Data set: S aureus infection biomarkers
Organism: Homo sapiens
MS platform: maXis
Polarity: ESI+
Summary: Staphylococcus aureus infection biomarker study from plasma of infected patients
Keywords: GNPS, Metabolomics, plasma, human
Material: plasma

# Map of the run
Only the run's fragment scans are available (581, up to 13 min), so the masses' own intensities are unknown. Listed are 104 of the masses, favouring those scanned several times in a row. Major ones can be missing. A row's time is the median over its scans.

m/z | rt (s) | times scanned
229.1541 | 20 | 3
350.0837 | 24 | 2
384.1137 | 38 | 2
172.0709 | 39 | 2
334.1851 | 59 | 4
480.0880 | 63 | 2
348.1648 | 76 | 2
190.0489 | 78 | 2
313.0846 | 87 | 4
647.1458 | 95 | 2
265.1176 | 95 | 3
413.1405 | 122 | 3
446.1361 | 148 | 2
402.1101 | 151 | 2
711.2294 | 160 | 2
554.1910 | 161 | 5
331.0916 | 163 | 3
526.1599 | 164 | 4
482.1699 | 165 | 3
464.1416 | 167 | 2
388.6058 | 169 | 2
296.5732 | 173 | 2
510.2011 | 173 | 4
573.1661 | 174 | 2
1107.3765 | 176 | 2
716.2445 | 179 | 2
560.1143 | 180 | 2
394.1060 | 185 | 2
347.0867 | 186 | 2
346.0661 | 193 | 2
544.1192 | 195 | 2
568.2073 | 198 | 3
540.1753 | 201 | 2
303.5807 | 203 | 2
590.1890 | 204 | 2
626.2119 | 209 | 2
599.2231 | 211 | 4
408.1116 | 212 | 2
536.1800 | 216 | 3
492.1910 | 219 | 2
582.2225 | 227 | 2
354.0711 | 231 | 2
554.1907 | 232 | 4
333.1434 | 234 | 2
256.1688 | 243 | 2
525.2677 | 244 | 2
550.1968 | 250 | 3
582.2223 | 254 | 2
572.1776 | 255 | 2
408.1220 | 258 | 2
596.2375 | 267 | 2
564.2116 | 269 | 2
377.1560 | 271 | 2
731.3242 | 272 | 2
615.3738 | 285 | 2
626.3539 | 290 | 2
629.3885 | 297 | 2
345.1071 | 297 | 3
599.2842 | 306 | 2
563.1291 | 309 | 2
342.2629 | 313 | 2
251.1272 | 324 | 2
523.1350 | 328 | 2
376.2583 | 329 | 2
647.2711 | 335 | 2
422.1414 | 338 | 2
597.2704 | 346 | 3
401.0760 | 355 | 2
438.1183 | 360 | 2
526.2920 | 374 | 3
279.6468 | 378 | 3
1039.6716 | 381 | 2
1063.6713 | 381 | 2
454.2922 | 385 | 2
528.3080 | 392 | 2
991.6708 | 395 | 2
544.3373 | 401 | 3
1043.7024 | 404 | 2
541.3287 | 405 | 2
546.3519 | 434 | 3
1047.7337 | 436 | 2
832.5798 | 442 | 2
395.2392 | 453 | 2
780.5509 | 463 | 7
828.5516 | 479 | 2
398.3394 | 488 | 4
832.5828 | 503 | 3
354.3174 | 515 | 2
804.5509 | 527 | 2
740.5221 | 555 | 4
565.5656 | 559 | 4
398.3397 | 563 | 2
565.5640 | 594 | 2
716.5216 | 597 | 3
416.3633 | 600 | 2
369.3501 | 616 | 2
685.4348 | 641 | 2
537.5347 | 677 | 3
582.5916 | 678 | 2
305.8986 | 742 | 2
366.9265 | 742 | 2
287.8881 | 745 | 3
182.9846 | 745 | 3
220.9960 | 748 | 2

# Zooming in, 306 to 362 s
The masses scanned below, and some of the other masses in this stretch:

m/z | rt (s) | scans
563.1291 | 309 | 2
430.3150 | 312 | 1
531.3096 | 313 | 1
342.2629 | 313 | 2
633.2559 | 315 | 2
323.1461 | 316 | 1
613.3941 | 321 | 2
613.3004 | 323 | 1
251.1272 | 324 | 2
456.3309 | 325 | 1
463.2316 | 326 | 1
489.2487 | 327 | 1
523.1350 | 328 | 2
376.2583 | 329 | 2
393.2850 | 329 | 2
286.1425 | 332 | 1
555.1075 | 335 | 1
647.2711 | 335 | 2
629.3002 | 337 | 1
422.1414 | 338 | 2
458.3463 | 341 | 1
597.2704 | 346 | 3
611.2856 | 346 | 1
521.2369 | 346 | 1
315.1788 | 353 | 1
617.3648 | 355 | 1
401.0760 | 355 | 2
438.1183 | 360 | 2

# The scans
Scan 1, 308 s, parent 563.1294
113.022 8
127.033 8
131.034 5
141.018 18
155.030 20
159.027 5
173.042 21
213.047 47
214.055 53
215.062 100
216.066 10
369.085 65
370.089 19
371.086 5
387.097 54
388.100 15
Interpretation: Losses from the precursor: C6H8O6 to 387.097. By mass alone: 113.022 C5H5O3+. No formula scored well. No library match.

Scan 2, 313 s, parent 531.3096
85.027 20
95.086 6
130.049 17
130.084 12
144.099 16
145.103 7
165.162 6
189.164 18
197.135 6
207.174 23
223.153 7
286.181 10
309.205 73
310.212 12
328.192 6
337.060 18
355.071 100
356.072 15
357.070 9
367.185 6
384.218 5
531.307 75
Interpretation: By mass alone: 165.162 C12H21+, 130.049 C5H8NO3+, 95.086 C7H11+. No formula scored well. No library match.

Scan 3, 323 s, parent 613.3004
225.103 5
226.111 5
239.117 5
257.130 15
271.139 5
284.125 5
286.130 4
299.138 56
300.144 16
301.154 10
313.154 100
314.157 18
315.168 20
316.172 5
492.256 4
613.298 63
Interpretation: Ion C35H41N4O6+, likely [M+H]+ of C35H40N4O6; structure open.
Fragment ions:
- 239.117 C15H15N2O+
- 257.130 C20H17+
- 271.139 C11H19N4O4+
- 299.138 C17H19N2O3+
- 301.154 C17H21N2O3+
- 313.154 C18H21N2O3+
- 315.168 C18H23N2O3+
- 613.298 precursor

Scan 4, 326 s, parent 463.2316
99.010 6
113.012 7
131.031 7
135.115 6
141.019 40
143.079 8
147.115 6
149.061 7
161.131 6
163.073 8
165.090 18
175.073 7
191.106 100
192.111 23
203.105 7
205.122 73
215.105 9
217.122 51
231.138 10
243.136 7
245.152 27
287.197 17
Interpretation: Ion formula C25H35O8+; adduct and structure open.
Fragment ions:
- 165.090 C10H13O2+
- 191.106 C12H15O2+
- 203.105 C13H15O2+
- 205.122 C13H17O2+
- 215.105 C14H15O2+
- 217.122 C14H17O2+
- 231.138 C15H19O2+
- 243.136 C16H19O2+
- 245.152 C16H21O2+

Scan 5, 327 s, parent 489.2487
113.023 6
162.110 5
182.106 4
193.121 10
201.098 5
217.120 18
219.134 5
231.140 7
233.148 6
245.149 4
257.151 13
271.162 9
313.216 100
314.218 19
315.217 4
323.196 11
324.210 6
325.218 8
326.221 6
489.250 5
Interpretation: Losses from the precursor: C6H8O6 to 313.216. By mass alone: 113.023 C5H5O3+. No formula scored well. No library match.

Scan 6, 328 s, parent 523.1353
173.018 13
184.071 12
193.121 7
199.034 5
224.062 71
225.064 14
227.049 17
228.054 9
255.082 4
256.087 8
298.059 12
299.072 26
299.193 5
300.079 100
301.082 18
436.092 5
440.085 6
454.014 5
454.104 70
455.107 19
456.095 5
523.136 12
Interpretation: Tentative formulas, best first: C23H27N2O10S+, score 0.17. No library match.

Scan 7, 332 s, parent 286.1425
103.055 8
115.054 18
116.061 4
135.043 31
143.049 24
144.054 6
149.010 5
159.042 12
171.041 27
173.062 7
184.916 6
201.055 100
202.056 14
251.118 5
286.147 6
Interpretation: Level 2: Piperine | C17H19NO3 | [M+H]+ | O=C(C=CC=Cc1ccc2c(c1)OCO2)N1CCCCC1.
Fragment ions:
- 115.054 C9H7+
- 135.043 C8H7O2+
- 143.049 C10H7O+
- 201.055 C12H9O3+ (loss of C5H11N)

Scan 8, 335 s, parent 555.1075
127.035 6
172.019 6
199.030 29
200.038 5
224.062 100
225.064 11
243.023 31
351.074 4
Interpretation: Tentative formulas, best first: C14H29N4O15P2+, score 0.17. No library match.

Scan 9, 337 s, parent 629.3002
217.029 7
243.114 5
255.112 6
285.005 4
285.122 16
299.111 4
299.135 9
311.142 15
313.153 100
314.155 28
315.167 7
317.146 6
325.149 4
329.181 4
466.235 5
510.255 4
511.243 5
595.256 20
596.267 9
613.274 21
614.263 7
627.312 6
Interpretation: Best ion formula, uncertain: C35H41N4O7+.
Fragment ions:
- 255.112 C15H15N2O2+
- 285.122 C16H17N2O3+
- 311.142 C23H19O+
- 313.153 C18H21N2O3+
- 325.149 C14H21N4O5+
- 466.235 C31H32NO3+
- 510.255 C28H36N3O6+
- 613.274 C35H39N3O7+•

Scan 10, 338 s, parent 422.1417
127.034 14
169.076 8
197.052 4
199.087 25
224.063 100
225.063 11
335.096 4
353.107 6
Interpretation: Tentatively CC(c1cc(-c2ccc(C#N)cc2)no1)C(O)(Cn1cncn1)c1ccc(F)cc1F or a related isomer (C22H17F2N5O2, [M+H]+).
Fragment ions:
- 197.052 C9H7F2N2O+
- 224.063 C10H8F2N3O+
- 225.063 C11H7N5O+•
- 353.107 C20H15F2N2O2+ (loss of C2H3N3)
Possible structures for C22H17F2N5O2 [M+H]+ (probability):
- CC(c1cc(-c2ccc(C#N)cc2)no1)C(O)(Cn1cncn1)c1ccc(F)cc1F 17%
- CC(c1nc(-c2ccc(C#N)cc2)co1)C(O)(Cn1cncn1)c1ccc(F)cc1F (in silico) 11%
- something else 72%

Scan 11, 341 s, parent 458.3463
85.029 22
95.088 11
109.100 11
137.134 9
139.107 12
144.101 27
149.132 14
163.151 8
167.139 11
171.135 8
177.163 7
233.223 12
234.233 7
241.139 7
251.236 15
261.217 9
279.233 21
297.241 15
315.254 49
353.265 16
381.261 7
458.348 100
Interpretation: acylcarnitine; CAR 18:1;O2; C25H47NO6; [M+H]+.
Fragment ions:
- 109.100 C8H13+
- 144.101 C7H14NO2+
- 149.132 C11H17+
- 177.163 C13H21+
- 251.236 C17H31O+
- 297.241 C18H33O3+
- 353.265 C21H37O4+
- 381.261 C22H37O5+
- 458.348 precursor

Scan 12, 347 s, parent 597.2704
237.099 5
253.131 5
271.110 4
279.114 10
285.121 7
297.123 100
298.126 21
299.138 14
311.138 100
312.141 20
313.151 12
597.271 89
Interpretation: Ion C34H37N4O6+, likely [M+H]+ of C34H36N4O6; structure open.
Fragment ions:
- 253.131 C16H17N2O+
- 271.110 C20H15O+
- 285.121 C16H17N2O3+
- 297.123 C17H17N2O3+
- 299.138 C17H19N2O3+
- 311.138 C18H19N2O3+
- 597.271 precursor
Possible structures for C34H36N4O6 [M+H]+ (probability):
- C=CC1=C(C)C(C=c2[nH]c(=Cc3[nH]c(C=C4NC(=O)C(C)=C4C=C)c(C)c3CCC(=O)O)c(CCC(=O)OC)c2C)=NC1=O (in silico) 5%
- C=CC1=C(C)C(C=c2[nH]c(=Cc3[nH]c(C=C4NC(=O)C(C)=C4C=C)c(C)c3CCC(=O)OC)c(CCC(=O)O)c2C)=NC1=O (in silico) 5%
- something else 90%

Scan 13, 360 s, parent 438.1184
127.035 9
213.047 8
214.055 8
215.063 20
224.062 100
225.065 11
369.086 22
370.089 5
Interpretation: Neutral formula C22H17F2N5OS ([M+H]+); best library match Isavuconazole, SMILES CC(c1nc(-c2ccc(C#N)cc2)cs1)C(O)(Cn1cncn1)c1cc(F)ccc1F. Alternative with the same formula: Ravuconazole (CC(c1nc(-c2ccc(C#N)cc2)cs1)C(O)(Cn1cncn1)c1ccc(F)cc1F).
Fragment ions:
- 127.035 C7H5F2+
- 224.062 C10H8F2N3O+
- 369.086 C20H15F2N2OS+ (loss of C2H3N3)

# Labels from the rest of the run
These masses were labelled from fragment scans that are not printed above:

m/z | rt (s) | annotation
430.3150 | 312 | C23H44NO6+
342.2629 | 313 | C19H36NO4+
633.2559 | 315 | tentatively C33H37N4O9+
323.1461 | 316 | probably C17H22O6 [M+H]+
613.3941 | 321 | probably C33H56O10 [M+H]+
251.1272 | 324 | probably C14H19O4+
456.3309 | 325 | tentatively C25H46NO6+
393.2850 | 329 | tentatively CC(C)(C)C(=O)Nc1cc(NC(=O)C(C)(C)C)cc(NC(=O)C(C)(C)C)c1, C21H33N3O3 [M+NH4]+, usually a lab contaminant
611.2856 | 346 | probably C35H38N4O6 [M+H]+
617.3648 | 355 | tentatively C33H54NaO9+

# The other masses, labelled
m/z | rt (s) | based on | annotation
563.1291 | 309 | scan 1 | unknown
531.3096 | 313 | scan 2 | unknown
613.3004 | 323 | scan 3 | probably C35H40N4O6 [M+H]+
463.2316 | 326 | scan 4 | C25H35O8+
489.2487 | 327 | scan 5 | unknown
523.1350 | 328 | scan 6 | unknown
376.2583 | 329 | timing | probably [M+H]+ of the molecule that gives 393.2850 (C21H33N3O3), usually a lab contaminant
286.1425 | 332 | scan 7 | putatively Piperine, C17H19NO3 [M+H]+
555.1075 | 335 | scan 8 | unknown
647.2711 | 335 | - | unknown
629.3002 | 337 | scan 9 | tentatively C35H41N4O7+
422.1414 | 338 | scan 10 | tentatively CC(c1cc(-c2ccc(C#N)cc2)no1)C(O)(Cn1cncn1)c1ccc(F)cc1F or an isomer, C22H17F2N5O2 [M+H]+
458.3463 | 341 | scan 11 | CAR 18:1;O2, C25H47NO6 [M+H]+
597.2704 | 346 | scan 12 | probably C34H36N4O6 [M+H]+
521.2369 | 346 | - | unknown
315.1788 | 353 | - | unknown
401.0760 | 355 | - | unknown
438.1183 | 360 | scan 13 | putatively Isavuconazole or an isomer, C22H17F2N5OS [M+H]+

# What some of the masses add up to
- At 329 s, 2 masses probably come from one molecule, tentatively CC(C)(C)C(=O)Nc1cc(NC(=O)C(C)(C)C)cc(NC(=O)C(C)(C)C)c1 (C21H33N3O3), usually a lab contaminant: 393.2850 [M+NH4]+ and 376.2583 [M+H]+.